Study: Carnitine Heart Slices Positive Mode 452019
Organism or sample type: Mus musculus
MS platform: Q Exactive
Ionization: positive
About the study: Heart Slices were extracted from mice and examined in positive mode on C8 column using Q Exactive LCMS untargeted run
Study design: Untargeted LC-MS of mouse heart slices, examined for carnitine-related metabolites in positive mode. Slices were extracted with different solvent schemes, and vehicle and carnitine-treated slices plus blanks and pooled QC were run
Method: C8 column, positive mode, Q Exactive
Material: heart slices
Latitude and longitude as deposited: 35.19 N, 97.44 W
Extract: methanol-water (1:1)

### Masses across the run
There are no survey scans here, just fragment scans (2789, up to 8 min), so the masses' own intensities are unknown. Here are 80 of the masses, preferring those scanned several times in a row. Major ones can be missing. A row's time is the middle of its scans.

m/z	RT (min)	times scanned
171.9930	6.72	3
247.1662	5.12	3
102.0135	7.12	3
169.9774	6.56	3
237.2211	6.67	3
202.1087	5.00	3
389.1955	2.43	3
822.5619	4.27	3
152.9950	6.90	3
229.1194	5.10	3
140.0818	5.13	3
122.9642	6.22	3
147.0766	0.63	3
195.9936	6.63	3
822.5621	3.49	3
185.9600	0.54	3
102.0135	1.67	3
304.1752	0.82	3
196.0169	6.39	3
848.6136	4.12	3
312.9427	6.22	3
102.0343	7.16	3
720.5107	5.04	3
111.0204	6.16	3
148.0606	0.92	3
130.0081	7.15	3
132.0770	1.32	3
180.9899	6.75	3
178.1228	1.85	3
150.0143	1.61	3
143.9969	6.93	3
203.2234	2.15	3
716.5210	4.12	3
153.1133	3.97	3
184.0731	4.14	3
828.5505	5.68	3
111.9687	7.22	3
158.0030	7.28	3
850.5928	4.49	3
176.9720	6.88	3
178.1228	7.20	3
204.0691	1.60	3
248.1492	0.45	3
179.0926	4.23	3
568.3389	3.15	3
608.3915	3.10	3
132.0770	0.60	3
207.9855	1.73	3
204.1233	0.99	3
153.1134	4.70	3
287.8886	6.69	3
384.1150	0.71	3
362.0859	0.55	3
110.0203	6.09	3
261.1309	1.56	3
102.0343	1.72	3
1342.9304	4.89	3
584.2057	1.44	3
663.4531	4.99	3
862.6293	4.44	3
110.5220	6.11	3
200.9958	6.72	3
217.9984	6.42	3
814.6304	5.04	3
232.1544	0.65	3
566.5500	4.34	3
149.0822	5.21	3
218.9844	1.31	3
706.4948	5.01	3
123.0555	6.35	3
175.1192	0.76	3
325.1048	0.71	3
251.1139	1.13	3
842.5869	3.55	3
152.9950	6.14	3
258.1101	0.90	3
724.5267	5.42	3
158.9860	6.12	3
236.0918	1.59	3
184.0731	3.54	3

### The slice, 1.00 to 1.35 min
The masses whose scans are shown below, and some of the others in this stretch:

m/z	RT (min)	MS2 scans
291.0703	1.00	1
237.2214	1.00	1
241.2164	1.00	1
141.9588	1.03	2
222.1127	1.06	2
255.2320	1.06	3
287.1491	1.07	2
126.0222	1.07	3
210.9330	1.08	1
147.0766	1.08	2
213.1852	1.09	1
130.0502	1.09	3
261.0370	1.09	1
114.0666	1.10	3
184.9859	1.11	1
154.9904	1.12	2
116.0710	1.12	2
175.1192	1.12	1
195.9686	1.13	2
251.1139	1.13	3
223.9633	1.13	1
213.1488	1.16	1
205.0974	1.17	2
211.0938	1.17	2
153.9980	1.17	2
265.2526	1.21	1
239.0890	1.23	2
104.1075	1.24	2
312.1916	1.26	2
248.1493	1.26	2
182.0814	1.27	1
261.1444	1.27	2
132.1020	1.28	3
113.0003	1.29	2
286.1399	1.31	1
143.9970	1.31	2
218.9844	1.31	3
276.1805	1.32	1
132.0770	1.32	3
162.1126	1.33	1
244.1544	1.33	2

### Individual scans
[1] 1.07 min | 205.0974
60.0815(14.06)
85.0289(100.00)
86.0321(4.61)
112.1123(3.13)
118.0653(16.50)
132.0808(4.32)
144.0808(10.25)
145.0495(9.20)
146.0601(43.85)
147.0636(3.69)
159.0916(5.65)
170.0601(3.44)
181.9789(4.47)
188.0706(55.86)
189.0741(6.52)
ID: [M+H]+ of C11H12N2O2, probably Tryptophan, NC(Cc1c[nH]c2ccccc12)C(=O)O. (p = 0.82). Likely class: Indoles and derivatives.
Chance of each structure for C11H12N2O2 [M+H]+:
- Tryptophan, NC(Cc1c[nH]c2ccccc12)C(=O)O, p=82%
- something else, p=18%
Assigned peaks:
- 188.0706 C11H10NO2+ (NH3 lost)
- 159.0916 C10H11N2+ tryptophan immonium
- 146.0601 C9H8NO+ (C2H5NO lost)
- 144.0808 C10H10N+ (CH3NO2 lost)
- 132.0808 C9H10N+ from *Cc1c[nH]c2ccccc12
- 118.0653 C8H8N+ from *c1c[nH]c2ccccc12
- 85.0289 C4H5O2+

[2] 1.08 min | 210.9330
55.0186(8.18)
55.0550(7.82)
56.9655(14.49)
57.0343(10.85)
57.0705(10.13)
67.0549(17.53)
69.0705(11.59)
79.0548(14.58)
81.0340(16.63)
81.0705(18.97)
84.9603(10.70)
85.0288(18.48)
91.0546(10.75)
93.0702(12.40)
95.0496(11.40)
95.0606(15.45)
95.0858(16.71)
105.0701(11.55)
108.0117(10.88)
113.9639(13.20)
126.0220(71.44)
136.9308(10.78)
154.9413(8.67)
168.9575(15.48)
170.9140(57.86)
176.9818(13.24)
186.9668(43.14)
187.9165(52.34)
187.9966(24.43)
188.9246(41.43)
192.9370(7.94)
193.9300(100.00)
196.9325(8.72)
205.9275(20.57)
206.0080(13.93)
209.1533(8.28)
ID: No confident match or formula.

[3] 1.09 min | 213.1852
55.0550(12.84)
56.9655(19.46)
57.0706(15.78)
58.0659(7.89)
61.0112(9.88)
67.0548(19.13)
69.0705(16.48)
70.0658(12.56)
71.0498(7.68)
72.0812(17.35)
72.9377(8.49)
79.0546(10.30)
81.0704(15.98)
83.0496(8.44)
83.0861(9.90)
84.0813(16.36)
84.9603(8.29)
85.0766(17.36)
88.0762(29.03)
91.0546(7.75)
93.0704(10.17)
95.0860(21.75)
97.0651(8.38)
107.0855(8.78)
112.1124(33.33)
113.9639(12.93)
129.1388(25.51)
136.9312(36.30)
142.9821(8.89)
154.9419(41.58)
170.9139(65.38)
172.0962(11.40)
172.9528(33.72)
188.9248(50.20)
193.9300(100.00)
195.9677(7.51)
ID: Fragments with one fitting formula: 97.0651 C6H9O+, 95.0860 C7H11+, 83.0861 C6H11+, 83.0496 C5H7O+, 81.0704 C6H9+, 71.0498 C4H7O+, 69.0705 C5H9+, 67.0548 C5H7+, 57.0706 C4H9+, 55.0550 C4H7+.

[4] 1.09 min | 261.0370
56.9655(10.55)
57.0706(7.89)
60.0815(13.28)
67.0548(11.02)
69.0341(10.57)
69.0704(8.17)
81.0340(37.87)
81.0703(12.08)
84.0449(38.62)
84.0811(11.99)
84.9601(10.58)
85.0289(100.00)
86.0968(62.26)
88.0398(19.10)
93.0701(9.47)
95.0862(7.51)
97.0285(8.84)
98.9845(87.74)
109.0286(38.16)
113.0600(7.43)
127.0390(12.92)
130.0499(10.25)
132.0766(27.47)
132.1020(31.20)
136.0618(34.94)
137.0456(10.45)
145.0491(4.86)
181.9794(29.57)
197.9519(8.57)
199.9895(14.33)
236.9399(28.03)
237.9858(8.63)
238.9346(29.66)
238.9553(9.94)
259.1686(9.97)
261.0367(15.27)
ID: Precursor loses C6H10O5 to 98.9845. Fragments with one fitting formula: 130.0499 C5H8NO3+, 109.0286 C6H5O2+, 93.0701 C7H9+, 88.0398 C3H6NO2+, 85.0289 C4H5O2+, 84.0811 C5H10N+, 84.0449 C4H6NO+, 81.0340 C5H5O+, 69.0341 C4H5O+, 67.0548 C5H7+, 60.0815 C3H10N+, 57.0706 C4H9+. Commonly read as 85.0289 (the acylcarnitine marker), 84.0449 (glutamate or glutamine fragment), though other structures fit.

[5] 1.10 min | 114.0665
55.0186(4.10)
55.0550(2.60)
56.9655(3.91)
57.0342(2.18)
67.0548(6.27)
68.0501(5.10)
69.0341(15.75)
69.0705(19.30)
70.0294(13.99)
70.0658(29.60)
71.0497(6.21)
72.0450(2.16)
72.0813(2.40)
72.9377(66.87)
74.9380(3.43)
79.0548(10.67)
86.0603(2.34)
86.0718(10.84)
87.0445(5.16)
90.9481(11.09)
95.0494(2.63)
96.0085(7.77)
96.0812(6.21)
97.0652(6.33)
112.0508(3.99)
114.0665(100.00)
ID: Tentative composition C4H8N3O+. A better scan would help confirm this.

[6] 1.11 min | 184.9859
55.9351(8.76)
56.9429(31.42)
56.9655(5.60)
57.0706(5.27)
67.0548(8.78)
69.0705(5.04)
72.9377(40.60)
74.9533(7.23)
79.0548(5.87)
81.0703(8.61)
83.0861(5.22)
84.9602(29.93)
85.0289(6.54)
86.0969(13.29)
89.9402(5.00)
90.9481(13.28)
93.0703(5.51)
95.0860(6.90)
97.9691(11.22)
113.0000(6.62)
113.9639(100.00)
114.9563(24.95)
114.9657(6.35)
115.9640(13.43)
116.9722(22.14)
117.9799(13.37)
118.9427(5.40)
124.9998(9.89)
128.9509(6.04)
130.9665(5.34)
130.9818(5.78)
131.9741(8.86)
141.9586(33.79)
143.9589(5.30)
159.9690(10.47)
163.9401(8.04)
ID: Likely inorganic or metal-containing ion. (p = 0.80)

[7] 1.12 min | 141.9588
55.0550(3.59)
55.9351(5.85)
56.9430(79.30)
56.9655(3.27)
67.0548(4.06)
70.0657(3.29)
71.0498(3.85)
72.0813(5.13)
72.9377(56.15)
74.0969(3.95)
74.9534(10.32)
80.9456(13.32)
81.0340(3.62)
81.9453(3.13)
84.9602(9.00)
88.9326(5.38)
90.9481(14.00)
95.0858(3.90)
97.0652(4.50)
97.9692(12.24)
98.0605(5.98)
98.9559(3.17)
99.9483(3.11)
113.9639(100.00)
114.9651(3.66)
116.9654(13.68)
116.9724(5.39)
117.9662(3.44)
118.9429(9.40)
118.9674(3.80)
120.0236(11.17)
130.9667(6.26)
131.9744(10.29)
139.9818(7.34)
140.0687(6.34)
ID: Probably not a sample metabolite as such: iron adduct ion, FeC3H4NO2+. (p = 0.97)

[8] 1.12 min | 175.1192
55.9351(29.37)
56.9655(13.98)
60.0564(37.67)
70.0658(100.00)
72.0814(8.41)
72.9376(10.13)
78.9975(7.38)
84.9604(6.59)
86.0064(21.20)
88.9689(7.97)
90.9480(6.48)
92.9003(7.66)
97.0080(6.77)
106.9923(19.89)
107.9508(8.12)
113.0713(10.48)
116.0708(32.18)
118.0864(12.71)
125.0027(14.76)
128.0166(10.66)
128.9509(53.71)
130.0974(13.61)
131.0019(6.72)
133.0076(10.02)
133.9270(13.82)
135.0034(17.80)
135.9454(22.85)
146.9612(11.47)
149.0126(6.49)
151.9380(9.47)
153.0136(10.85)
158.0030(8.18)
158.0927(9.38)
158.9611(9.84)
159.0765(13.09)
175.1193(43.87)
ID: [M+H]+ of C6H14N4O2, probably Arginine, NC(N)=NCCCC(N)C(=O)O. Much of the strong signal is not assigned to this ion.

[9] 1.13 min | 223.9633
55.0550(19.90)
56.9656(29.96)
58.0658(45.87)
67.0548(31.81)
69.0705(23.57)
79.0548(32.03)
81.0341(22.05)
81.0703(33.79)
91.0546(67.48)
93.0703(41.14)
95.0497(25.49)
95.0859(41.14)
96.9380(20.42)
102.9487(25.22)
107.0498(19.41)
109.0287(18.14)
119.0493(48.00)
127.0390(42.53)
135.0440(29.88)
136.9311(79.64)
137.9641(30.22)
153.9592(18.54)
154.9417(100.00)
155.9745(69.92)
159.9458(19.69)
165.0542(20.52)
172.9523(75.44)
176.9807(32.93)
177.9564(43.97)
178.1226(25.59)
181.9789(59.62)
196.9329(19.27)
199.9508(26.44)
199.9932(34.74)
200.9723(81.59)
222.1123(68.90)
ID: Precursor loses C3H2O3 to 137.9641.

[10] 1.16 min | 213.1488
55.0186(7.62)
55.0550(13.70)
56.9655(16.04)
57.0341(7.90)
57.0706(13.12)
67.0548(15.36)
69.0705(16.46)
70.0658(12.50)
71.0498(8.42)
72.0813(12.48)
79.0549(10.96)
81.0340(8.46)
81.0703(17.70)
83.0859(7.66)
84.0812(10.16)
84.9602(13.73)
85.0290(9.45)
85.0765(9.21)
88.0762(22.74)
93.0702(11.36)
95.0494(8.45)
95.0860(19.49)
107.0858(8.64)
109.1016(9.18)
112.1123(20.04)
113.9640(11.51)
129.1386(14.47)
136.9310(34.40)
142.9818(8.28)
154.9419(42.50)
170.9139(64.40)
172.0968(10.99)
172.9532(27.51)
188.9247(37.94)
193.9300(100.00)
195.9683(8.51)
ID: Fragments with one fitting formula: 109.1016 C8H13+, 107.0858 C8H11+, 95.0860 C7H11+, 95.0494 C6H7O+, 93.0702 C7H9+, 85.0290 C4H5O2+, 83.0859 C6H11+, 81.0703 C6H9+, 81.0340 C5H5O+, 79.0549 C6H7+, 71.0498 C4H7O+, 69.0705 C5H9+, 67.0548 C5H7+, 57.0706 C4H9+, 57.0341 C3H5O+, 55.0550 C4H7+, 55.0186 C3H3O+.

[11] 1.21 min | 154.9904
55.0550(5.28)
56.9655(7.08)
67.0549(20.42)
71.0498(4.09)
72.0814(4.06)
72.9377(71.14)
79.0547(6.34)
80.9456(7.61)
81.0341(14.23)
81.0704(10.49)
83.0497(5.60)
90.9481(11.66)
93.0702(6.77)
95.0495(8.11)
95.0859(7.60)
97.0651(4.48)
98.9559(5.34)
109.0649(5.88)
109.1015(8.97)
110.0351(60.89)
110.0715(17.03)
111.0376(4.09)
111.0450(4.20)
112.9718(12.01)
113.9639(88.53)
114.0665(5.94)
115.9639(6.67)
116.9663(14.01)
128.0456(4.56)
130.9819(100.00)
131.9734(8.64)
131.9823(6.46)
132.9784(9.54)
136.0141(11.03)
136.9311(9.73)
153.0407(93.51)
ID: Probably not a sample metabolite as such: iron adduct ion, FeC4H7N2O+. A better scan would help confirm this. (p = 0.92)

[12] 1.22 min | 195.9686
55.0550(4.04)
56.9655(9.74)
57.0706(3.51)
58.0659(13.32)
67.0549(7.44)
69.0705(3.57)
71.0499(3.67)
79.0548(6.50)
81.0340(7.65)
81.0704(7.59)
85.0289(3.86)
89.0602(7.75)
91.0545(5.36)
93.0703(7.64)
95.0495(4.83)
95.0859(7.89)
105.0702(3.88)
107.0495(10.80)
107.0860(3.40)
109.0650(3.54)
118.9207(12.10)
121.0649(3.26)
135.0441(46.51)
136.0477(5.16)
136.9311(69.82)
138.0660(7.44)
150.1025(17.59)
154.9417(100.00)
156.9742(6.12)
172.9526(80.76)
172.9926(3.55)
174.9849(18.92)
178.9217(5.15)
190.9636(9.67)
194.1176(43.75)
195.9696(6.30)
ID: Likely metal adduct ion. (p = 0.55)

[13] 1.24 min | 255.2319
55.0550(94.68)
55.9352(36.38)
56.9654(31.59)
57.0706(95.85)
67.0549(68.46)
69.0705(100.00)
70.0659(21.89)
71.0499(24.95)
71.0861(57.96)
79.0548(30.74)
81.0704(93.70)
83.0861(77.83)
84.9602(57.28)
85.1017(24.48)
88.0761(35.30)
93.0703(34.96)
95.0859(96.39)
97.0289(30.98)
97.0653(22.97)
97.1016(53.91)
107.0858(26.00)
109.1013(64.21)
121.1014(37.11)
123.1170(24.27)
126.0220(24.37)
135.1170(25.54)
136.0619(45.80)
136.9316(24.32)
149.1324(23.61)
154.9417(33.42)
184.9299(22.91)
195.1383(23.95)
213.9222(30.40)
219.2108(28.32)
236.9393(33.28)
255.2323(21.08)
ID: Precursor loses 2 H2O to 219.2108. Fragments with one fitting formula: 123.1170 C9H15+, 109.1013 C8H13+, 97.1016 C7H13+, 97.0653 C6H9O+, 95.0859 C7H11+, 85.1017 C6H13+, 83.0861 C6H11+, 81.0704 C6H9+, 71.0861 C5H11+, 71.0499 C4H7O+, 69.0705 C5H9+, 67.0549 C5H7+, 57.0706 C4H9+, 55.0550 C4H7+.

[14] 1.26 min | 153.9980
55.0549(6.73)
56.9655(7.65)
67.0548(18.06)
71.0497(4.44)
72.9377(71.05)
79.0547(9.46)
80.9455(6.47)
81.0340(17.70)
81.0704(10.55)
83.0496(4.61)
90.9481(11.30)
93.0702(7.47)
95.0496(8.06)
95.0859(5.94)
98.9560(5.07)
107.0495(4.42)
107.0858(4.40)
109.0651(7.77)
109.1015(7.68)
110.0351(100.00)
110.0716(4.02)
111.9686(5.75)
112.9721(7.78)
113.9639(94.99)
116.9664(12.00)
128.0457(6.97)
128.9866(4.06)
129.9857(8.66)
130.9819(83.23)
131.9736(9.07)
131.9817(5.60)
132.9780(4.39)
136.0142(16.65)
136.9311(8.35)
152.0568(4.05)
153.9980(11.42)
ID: Likely inorganic or metal-containing ion. A better scan would help confirm this. (p = 0.78)

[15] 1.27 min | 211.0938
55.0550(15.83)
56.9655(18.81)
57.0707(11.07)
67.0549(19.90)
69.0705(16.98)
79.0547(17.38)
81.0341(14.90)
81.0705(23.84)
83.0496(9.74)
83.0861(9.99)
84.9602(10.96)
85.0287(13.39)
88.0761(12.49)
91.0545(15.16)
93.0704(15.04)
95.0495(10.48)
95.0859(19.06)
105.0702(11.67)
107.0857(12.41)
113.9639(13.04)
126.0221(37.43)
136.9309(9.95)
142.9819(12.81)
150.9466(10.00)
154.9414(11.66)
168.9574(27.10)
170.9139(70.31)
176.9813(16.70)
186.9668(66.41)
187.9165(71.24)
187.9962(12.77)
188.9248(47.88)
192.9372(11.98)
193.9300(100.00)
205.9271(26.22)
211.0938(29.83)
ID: Tentative composition C9H16NaO4+. This spectrum alone may not be enough to confirm it. Much of the strong signal is not assigned to this ion.

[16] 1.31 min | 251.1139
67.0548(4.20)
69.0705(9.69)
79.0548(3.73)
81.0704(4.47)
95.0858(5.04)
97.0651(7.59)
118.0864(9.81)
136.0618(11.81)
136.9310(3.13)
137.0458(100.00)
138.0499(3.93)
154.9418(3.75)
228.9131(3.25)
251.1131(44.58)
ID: Likely formula C11H14N4O3 ([M+H]+, ion C11H15N4O3+). A better scan would help confirm this. (p = 0.78).
Chance of each structure for C11H14N4O3 [M+H]+:
- O=C(O)CCCCCn1cnc2c(=O)[nH]cnc21 (in silico), p=13%
- Aristeromycin M, CC1CC(n2cnc3c(=O)[nH]cnc32)C(O)C1O, p=5%
- something else, p=82%
Assigned peaks:
- 251.1131 C11H15N4O3+ precursor
- 137.0458 C5H5N4O+
- 118.0864 C5H12NO2+
- 97.0651 C6H9O+
- 95.0858 C7H11+
- 81.0704 C6H9+
- 69.0705 C5H9+
- 67.0548 C5H7+

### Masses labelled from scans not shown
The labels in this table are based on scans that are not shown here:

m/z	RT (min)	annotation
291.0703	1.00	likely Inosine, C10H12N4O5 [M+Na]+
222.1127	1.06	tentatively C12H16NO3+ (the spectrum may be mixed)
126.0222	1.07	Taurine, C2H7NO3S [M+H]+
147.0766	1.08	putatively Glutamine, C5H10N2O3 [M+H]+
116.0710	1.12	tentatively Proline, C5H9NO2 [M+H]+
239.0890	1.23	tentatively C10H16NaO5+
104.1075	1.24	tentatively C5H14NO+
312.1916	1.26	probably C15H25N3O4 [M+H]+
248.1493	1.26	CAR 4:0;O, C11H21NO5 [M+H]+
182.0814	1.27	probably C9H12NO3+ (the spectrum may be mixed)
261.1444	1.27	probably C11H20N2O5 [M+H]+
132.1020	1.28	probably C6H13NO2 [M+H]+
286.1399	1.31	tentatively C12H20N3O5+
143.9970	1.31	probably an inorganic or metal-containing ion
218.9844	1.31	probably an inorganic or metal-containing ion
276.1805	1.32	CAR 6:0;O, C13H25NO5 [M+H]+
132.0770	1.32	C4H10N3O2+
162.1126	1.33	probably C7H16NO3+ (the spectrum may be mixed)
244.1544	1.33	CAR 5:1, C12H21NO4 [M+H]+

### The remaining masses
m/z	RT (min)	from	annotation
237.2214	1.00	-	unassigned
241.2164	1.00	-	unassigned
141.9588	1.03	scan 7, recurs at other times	probably an iron adduct ion (perhaps background, or a peak's tail)
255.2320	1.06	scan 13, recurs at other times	unassigned (perhaps background, or a peak's tail)
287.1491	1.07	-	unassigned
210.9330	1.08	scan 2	unassigned
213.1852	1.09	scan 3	unassigned
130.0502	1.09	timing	probably [M+H-NH3]+ of the molecule that gives 147.0766 (putatively Glutamine)
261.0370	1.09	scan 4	unassigned
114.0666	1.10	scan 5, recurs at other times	tentatively C4H8N3O+ (perhaps background, or a peak's tail)
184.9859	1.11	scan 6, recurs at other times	probably an inorganic or metal-containing ion (perhaps background, or a peak's tail)
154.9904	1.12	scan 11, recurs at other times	probably an iron adduct ion (perhaps background, or a peak's tail)
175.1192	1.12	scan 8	likely Arginine, C6H14N4O2 [M+H]+ (the spectrum may be mixed)
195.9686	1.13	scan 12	probably a metal adduct ion
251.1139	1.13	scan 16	probably C11H14N4O3 [M+H]+
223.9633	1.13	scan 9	unassigned
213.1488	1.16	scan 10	unassigned
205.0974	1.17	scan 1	likely Tryptophan, C11H12N2O2 [M+H]+
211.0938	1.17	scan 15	tentatively C9H16NaO4+ (the spectrum may be mixed)
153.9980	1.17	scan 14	probably an inorganic or metal-containing ion
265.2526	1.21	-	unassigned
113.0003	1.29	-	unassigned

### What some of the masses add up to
- At 1.08 min, 2 masses probably come from one molecule, putatively Glutamine (C5H10N2O3): 147.0766 [M+H]+ and 130.0502 [M+H-NH3]+.